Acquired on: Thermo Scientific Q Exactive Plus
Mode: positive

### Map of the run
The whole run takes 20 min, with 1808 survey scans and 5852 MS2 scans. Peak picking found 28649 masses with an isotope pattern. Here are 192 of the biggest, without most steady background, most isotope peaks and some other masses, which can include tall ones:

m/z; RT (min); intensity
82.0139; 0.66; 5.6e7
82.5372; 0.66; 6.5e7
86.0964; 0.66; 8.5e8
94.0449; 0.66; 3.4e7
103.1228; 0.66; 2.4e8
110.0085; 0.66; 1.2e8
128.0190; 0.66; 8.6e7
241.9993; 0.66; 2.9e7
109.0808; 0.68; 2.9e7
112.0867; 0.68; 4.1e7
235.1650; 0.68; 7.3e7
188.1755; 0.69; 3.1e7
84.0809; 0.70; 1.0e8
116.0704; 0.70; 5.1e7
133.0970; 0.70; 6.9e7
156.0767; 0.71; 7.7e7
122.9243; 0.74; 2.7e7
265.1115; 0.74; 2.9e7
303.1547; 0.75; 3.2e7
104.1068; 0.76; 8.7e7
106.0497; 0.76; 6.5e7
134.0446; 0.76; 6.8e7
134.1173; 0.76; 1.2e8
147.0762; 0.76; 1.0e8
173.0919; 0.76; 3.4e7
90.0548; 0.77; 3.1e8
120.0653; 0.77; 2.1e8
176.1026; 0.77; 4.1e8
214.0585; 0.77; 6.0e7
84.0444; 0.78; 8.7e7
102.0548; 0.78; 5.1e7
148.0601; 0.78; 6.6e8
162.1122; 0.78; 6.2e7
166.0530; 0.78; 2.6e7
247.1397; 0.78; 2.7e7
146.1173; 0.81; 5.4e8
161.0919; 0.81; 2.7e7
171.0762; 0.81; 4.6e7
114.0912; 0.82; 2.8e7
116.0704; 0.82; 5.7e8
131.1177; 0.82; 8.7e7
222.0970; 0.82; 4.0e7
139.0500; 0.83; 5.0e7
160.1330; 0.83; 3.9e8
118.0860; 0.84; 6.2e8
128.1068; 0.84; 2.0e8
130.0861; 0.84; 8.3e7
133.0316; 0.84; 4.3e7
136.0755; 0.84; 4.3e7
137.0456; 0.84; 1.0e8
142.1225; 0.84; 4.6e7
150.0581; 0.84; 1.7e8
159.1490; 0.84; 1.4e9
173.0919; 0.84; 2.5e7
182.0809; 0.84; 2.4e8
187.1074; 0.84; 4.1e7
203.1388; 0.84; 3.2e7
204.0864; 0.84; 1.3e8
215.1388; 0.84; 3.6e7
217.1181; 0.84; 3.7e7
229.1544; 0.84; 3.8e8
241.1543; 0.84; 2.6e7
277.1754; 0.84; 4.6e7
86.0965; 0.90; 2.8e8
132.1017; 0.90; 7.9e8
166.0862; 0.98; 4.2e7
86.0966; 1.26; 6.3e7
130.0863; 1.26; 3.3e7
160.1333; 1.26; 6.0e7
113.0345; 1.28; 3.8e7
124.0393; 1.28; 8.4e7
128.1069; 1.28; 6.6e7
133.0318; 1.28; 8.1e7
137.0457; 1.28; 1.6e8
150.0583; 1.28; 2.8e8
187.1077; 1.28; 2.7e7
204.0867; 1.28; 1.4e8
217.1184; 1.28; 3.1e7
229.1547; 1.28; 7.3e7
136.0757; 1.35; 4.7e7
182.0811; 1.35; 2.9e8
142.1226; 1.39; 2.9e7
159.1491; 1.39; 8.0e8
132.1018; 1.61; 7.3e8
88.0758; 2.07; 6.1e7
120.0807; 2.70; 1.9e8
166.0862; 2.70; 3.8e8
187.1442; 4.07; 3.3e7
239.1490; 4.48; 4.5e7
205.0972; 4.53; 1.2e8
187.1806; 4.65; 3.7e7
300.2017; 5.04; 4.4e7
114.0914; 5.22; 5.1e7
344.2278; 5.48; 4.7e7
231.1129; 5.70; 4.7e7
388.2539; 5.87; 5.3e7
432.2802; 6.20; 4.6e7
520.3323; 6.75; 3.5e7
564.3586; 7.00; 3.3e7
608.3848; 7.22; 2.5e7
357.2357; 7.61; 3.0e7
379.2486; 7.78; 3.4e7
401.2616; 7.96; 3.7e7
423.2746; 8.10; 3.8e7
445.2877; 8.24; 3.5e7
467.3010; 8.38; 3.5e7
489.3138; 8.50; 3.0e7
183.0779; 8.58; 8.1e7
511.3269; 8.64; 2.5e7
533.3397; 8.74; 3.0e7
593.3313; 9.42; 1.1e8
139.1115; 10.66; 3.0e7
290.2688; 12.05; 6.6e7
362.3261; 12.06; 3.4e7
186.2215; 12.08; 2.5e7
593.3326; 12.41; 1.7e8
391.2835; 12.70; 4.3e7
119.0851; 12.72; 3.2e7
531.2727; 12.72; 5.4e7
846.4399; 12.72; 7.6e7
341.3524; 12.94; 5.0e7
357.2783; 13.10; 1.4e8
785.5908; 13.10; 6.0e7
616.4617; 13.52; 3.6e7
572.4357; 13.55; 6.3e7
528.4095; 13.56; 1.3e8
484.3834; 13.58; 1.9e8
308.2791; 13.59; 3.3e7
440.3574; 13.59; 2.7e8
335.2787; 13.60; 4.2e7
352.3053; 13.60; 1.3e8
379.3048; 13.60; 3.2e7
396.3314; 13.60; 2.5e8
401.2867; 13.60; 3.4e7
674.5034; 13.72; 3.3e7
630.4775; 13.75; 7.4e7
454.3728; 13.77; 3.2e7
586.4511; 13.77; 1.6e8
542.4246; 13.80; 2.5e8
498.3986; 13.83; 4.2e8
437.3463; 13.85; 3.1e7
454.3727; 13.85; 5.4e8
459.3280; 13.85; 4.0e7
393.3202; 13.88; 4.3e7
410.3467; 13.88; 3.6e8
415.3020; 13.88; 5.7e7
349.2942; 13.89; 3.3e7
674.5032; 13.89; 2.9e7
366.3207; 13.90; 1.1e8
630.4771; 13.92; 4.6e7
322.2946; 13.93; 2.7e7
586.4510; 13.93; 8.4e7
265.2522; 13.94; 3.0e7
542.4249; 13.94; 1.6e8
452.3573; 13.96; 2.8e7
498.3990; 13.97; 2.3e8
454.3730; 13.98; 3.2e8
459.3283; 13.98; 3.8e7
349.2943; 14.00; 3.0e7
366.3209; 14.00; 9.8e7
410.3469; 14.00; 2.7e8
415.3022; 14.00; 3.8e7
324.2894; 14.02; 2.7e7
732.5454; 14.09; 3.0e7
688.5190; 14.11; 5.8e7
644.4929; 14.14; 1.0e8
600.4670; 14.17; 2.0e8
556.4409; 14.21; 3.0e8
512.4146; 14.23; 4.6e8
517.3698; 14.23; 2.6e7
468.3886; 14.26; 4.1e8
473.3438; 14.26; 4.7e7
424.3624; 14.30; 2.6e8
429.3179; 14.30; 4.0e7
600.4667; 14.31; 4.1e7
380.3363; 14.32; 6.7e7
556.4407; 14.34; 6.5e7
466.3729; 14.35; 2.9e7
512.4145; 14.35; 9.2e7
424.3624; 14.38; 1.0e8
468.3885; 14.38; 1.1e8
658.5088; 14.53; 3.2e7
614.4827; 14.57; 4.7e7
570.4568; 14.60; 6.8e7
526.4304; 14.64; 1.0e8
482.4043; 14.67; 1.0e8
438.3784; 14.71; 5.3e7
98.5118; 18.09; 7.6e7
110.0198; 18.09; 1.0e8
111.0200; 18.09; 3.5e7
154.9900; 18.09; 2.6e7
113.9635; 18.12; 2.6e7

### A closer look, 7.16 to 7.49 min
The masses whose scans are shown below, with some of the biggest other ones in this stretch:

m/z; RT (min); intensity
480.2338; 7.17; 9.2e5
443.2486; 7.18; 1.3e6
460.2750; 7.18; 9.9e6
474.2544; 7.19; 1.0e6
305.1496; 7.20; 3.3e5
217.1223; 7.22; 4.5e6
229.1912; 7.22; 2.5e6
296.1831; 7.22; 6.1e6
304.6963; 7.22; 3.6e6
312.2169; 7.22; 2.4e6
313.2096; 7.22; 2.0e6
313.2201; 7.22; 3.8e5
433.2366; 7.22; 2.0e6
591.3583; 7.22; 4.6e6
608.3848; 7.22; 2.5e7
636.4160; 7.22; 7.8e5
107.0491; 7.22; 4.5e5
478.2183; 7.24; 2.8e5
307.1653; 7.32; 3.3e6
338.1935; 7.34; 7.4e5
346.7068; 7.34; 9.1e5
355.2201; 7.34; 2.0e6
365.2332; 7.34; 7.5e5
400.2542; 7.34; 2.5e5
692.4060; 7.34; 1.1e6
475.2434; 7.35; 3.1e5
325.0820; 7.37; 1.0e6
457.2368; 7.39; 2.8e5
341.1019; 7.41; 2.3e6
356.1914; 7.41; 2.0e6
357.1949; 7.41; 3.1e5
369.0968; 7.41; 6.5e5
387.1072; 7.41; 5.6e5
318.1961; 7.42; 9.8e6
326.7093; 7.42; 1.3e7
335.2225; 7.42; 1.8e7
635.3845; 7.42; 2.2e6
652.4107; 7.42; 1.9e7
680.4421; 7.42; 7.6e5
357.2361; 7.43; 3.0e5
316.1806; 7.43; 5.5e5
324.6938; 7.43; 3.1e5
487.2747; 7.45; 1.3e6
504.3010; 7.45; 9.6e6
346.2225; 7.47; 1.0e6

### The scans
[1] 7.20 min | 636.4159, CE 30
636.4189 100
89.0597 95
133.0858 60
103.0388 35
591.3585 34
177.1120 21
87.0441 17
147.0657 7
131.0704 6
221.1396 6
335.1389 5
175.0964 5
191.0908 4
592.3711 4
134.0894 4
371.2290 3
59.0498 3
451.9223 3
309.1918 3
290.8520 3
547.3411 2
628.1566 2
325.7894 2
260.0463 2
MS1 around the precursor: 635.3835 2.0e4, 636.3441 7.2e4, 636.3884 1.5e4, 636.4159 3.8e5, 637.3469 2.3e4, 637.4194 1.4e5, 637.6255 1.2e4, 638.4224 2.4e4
Assigned ions: 133.0858 C6H13O3+, 103.0388 C4H7O3+, 89.0597 C4H9O2+. Likely formula C28H58O14 ([M+NH4]+, ion C28H62NO14+). (p = 0.90).
Structure candidates for C28H58O14 [M+NH4]+, most likely first: CCOCCOCCOCCOCCOCCOCCOCCOCCOCCOCCOCCOCCOCCO, p=0.19; OCCOCCOCCOCCOCCOCCOCCCCOCCOCCOCCOCCOCCOCCO (in silico), p=0.13; none of these, p=0.68

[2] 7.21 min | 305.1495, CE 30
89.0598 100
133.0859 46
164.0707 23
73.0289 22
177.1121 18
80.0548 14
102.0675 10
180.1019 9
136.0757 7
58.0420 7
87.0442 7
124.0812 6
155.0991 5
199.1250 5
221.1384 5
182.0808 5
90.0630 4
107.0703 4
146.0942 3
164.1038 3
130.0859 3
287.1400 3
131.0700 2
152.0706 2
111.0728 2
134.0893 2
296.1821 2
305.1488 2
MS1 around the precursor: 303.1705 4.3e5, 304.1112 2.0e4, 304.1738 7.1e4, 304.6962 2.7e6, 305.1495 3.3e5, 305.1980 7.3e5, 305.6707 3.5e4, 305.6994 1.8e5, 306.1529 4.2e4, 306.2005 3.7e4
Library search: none. Ranked ion formulas (unconfirmed): C16H21N2O4+ 0.94. Top candidate: [M+H]+ of C16H20N2O4. If C16H21N2O4+: fragment formulas: 182.0808 C9H12NO3+, 180.1019 C10H14NO2+, 164.0707 C9H10NO2+, 136.0757 C8H10NO+, 87.0442 C4H7O2+, 73.0289 C3H5O2+. The spectrum may be mixed.

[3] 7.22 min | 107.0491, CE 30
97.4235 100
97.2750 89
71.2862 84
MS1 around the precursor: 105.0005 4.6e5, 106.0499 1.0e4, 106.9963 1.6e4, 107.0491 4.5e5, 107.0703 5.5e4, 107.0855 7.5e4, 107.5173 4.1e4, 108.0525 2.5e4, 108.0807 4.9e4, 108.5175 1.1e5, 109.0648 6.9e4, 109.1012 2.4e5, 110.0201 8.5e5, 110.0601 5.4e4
The ion is C7H7O+. May be an in-source fragment. Some main peaks are unassigned, so the spectrum may be mixed.

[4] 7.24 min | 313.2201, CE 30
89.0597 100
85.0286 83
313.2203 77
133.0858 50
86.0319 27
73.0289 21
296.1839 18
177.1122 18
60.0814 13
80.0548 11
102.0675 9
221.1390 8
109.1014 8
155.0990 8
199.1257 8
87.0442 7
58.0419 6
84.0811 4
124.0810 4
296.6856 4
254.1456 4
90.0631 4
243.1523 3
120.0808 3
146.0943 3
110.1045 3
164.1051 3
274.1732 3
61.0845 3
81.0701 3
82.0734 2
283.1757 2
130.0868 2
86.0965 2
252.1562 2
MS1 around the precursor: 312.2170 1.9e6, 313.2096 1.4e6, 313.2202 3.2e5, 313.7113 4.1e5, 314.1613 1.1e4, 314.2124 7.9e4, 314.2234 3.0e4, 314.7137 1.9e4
Tentatively the lipid CAR 10:2 (C17H29NO4, [M+H]+). What was isolated is the M+1 isotope of that ion. (p = 0.55) The spectrum may be mixed.

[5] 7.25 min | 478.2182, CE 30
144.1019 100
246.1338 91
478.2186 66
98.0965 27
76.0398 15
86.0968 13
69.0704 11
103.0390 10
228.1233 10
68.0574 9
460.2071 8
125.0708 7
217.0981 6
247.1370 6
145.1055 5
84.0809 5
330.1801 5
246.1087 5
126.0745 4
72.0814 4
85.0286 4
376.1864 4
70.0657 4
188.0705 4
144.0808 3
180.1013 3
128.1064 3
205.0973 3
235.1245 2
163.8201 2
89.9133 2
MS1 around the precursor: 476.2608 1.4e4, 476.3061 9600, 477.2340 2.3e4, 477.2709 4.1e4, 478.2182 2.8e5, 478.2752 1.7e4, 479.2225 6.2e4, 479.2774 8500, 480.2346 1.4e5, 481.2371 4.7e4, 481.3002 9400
Fragment formulas: 246.1338 C11H20NO5+, 144.1019 C7H14NO2+, 98.0965 C6H12N+, 86.0968 C5H12N+, 76.0398 C2H6NO2+, 69.0704 C5H9+. Tentative composition C23H32N3O8+. (p = 0.63)

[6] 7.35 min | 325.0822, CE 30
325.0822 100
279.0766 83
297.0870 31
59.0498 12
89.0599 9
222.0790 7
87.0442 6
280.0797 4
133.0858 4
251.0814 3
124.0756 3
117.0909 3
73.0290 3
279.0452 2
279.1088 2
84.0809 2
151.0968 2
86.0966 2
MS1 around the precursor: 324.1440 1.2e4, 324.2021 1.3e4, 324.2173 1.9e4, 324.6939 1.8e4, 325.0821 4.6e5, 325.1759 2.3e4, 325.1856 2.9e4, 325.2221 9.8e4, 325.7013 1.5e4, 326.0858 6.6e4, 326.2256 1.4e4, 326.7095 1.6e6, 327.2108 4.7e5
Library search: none. Ranked ion formulas (unconfirmed): C17H13N2O5+ 0.89. Top candidate: [M+H]+ of C17H12N2O5. If C17H13N2O5+: peaks explained: 297.0870 C16H13N2O4+, 279.0766 C16H11N2O3+. Precursor loses CO to 297.0870, CH2O2 to 279.0766.

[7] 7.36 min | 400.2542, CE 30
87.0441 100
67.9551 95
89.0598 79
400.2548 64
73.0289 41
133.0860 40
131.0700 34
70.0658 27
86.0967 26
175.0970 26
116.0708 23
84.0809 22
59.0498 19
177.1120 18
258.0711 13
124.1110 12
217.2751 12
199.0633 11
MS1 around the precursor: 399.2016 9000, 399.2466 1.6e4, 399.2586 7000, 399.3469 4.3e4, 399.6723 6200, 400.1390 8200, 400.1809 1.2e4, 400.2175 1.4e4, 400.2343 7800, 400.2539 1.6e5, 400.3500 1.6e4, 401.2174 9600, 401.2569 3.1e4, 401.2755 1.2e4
Tentative composition C17H38NO9+. (p = 0.59)

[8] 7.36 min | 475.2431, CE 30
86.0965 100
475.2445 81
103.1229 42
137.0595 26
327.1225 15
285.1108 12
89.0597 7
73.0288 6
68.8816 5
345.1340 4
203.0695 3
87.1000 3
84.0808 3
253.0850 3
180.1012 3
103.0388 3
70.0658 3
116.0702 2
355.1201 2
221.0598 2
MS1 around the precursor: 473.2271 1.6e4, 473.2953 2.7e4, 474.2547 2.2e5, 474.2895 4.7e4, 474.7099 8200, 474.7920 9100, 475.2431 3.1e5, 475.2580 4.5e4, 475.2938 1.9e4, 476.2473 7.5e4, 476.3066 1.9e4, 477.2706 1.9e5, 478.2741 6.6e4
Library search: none. Ranked ion formulas (unconfirmed): C25H35N2O7+ 0.42. Low-mass fragments fit 103.1229 C5H15N2+, 89.0597 C4H9O2+, 86.0965 C5H12N+, 73.0288 C3H5O2+. Possible markers: 86.0965 (leucine or isoleucine immonium).

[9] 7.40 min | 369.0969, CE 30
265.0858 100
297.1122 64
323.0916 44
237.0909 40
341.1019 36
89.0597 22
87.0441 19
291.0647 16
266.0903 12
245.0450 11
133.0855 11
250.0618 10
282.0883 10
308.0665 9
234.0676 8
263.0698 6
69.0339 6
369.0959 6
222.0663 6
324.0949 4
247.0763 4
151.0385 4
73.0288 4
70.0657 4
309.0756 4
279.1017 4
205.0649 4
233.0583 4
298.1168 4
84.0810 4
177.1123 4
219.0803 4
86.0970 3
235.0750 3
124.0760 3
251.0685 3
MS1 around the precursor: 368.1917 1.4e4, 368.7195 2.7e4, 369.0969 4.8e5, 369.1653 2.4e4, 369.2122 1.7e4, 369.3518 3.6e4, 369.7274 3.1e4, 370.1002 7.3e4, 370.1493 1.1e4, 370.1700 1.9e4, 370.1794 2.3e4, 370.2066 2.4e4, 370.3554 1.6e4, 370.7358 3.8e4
Assigned product ions: 323.0916 C19H15O5+, 297.1122 C18H17O4+, 265.0858 C17H13O3+. Tentative composition C20H17O7+. (p = 0.63).
Structure candidates for C20H18O8 [M+H-H2O]+, most likely first: DCA-CC, COc1cc(C2Oc3c(OC)cc(C=CC(=O)O)cc3C2C(=O)O)ccc1O, p=0.09; COc1cc(C=C2C(=O)OC(c3ccc(O)c(OC)c3)C2C(=O)O)ccc1O, p=0.07; Dehydrodiferulic dilactone, COc1cc(C2OC(=O)C3C(c4ccc(O)c(OC)c4)OC(=O)C23)ccc1O, p=0.07; COc1cc(C=C(C(=O)O)C(=Cc2ccc(O)c(OC)c2)C(=O)O)ccc1O, p=0.03; none of these, p=0.74

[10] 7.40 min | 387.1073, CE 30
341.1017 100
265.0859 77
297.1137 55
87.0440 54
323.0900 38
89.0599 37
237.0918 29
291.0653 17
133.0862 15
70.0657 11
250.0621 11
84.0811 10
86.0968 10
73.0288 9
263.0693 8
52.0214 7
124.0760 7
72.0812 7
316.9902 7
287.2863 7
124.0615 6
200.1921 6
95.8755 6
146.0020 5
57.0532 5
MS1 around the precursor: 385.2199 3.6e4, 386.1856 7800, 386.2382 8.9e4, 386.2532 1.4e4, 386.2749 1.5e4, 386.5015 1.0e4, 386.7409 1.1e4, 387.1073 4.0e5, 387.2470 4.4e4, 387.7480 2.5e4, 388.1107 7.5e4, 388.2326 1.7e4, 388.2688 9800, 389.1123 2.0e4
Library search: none. No formula scored well. Precursor loses CH2O2 to 341.1017. Low-mass fragments fit 133.0862 C6H13O3+, 89.0599 C4H9O2+, 87.0440 C4H7O2+, 84.0811 C5H10N+, 70.0657 C4H8N+. Possible markers: 133.0862 (polyethylene glycol unit), 89.0599 (polyethylene glycol unit).

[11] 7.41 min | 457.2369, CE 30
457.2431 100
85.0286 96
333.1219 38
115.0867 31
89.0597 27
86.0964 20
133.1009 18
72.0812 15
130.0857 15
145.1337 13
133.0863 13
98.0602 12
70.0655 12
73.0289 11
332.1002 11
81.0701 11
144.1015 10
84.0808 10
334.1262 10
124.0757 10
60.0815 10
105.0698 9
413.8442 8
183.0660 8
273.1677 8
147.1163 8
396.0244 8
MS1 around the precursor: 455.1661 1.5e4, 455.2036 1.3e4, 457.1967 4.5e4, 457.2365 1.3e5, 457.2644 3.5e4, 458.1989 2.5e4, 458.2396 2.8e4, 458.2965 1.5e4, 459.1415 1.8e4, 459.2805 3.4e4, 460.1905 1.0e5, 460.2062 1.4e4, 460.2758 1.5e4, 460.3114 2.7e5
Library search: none. No formula scored well. Low-mass fragments fit 133.1009 C10H13+, 115.0867 C5H11N2O+, 89.0597 C4H9O2+, 86.0964 C5H12N+, 85.0286 C4H5O2+. Possible markers: 89.0597 (polyethylene glycol unit), 86.0964 (leucine or isoleucine immonium), 85.0286 (the acylcarnitine marker).

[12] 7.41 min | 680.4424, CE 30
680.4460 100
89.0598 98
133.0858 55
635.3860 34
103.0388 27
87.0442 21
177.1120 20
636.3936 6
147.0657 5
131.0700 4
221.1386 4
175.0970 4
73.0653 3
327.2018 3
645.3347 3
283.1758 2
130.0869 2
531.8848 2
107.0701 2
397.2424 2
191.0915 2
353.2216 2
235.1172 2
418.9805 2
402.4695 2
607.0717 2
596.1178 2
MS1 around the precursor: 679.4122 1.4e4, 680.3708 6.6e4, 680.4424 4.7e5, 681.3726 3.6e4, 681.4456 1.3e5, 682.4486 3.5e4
Fragments: 635.3860 C28H59O15+, 133.0858 C6H13O3+, 103.0388 C4H7O3+, 89.0598 C4H9O2+. [M+NH4]+ of C30H62O15; a weak lead is OCCOCCOCCOCCOCCOCCOCCCCOCCOCCOCCOCCOCCOCCOCCO or something close to it. (p = 0.51) Class: Organooxygen compounds.

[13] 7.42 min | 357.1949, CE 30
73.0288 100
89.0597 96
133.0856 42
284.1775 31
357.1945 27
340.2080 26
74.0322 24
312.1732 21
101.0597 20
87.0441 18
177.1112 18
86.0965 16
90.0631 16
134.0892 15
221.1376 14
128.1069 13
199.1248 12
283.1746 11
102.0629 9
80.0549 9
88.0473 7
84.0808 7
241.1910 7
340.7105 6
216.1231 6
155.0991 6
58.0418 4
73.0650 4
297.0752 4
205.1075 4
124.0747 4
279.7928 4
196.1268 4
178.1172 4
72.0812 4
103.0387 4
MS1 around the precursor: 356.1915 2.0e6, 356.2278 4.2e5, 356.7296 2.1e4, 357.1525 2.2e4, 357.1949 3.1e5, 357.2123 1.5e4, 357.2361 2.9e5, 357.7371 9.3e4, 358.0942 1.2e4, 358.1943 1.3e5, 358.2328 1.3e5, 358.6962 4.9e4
Tentative composition C14H30NO9+. What was isolated is the M+1 isotope of that ion. (p = 0.72) The spectrum may be mixed.

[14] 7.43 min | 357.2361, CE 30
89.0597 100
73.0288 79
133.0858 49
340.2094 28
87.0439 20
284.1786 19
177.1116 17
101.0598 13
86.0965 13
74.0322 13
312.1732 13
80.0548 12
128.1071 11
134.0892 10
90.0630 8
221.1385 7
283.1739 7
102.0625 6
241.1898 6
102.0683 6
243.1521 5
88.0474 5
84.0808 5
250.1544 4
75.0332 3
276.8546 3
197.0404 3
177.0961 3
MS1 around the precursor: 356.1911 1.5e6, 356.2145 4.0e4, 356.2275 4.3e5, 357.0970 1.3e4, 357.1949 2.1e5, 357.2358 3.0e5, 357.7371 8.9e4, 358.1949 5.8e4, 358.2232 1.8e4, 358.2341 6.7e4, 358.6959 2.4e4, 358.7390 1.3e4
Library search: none. No formula scored well. Low-mass fragments fit 133.0858 C6H13O3+, 101.0598 C5H9O2+, 89.0597 C4H9O2+, 87.0439 C4H7O2+, 73.0288 C3H5O2+. Possible markers: 133.0858 (polyethylene glycol unit), 89.0597 (polyethylene glycol unit). The spectrum may be mixed.

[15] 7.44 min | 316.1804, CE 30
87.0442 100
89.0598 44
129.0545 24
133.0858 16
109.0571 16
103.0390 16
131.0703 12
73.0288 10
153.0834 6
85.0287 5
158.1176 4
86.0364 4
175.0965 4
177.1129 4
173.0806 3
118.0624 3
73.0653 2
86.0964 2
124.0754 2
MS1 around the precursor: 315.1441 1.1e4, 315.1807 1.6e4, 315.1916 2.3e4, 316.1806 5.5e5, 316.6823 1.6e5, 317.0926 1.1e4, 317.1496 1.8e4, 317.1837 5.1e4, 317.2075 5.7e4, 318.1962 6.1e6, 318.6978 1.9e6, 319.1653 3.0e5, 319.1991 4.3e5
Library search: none. No formula scored well. Low-mass fragments fit 103.0390 C4H7O3+, 89.0598 C4H9O2+, 87.0442 C4H7O2+, 85.0287 C4H5O2+, 73.0288 C3H5O2+. Possible markers: 89.0598 (polyethylene glycol unit).

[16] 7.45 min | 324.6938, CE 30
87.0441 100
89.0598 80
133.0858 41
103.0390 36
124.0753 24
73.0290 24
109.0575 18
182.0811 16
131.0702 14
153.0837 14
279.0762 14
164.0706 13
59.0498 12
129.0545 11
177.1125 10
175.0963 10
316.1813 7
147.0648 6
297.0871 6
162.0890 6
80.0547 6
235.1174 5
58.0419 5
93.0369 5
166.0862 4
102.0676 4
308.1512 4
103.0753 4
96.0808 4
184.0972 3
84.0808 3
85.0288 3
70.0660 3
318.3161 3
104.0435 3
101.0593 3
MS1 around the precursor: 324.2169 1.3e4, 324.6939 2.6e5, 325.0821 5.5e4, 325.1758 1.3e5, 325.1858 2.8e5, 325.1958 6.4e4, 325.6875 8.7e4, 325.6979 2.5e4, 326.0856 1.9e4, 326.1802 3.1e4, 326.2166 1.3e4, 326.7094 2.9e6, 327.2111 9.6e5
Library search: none. No formula scored well. Low-mass fragments fit 103.0390 C4H7O3+, 89.0598 C4H9O2+, 87.0441 C4H7O2+, 73.0290 C3H5O2+, 59.0498 C3H7O+. Possible markers: 89.0598 (polyethylene glycol unit). The spectrum may be mixed.

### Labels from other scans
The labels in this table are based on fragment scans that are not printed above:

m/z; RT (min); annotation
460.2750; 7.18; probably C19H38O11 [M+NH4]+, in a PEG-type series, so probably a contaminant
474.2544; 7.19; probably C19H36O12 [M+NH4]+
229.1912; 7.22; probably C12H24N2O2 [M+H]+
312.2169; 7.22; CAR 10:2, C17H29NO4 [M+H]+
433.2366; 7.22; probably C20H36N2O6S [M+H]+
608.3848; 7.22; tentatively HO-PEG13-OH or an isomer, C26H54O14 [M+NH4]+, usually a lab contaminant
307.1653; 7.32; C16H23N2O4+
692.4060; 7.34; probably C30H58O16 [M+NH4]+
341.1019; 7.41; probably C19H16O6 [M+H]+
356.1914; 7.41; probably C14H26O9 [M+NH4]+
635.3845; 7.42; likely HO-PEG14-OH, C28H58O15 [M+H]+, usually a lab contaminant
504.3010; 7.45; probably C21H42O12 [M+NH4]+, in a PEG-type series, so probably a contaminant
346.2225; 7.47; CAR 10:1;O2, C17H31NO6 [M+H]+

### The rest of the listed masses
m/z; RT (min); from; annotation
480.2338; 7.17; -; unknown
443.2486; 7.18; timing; probably [M+H]+ of the molecule that gives 460.2750 (C19H38O11), in a PEG-type series, so probably a contaminant
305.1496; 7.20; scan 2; unknown
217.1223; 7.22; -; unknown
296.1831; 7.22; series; likely an ethoxylated polymer, one of a series with steps of C2H4O
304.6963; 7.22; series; likely an ethoxylated polymer, one of a series with steps of C2H4O
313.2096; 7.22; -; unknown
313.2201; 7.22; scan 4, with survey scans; probably an isotope peak of 312.2169
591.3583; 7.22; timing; probably [M+H]+ of the molecule that gives 608.3848 (tentatively HO-PEG13-OH or an isomer), usually a lab contaminant
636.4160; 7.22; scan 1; probably C28H58O14 [M+NH4]+
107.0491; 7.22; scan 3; probably C7H7O+ (the spectrum may be mixed)
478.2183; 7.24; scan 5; tentatively C23H32N3O8+
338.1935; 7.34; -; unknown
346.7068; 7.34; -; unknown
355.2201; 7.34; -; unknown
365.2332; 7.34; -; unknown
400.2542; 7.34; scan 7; tentatively C17H38NO9+
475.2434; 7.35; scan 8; unknown
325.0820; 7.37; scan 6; unknown
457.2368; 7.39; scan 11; unknown
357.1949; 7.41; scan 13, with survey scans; probably an isotope peak of 356.1914
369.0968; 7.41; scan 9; tentatively C20H17O7+
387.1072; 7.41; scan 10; unknown
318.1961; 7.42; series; likely an ethoxylated polymer, one of a series with steps of C2H4O
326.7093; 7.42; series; likely an ethoxylated polymer, one of a series with steps of C2H4O
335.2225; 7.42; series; likely an ethoxylated polymer, one of a series with steps of C2H4O
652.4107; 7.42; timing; probably [M+NH4]+ of the molecule that gives 635.3845 (likely HO-PEG14-OH), usually a lab contaminant
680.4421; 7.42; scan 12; tentatively OCCOCCOCCOCCOCCOCCOCCCCOCCOCCOCCOCCOCCOCCOCCO or an isomer, C30H62O15 [M+NH4]+, usually a lab contaminant
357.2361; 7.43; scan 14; unknown
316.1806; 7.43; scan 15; unknown
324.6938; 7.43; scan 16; unknown
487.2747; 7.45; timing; probably [M+H]+ of the molecule that gives 504.3010 (C21H42O12), in a PEG-type series, so probably a contaminant

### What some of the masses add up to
- At 7.18 min, 2 masses probably come from one molecule, C19H38O11, in a PEG-type series, so probably a contaminant: 460.2750 [M+NH4]+ and 443.2486 [M+H]+.
- At 7.22 min, 2 masses probably come from one molecule, tentatively HO-PEG13-OH or an isomer (C26H54O14), usually a lab contaminant: 608.3848 [M+NH4]+ and 591.3583 [M+H]+.
- At 7.42 min, 2 masses probably come from one molecule, likely HO-PEG14-OH (C28H58O15), usually a lab contaminant: 635.3845 [M+H]+ and 652.4107 [M+NH4]+.
- At 7.45 min, 2 masses probably come from one molecule, C21H42O12, in a PEG-type series, so probably a contaminant: 504.3010 [M+NH4]+ and 487.2747 [M+H]+.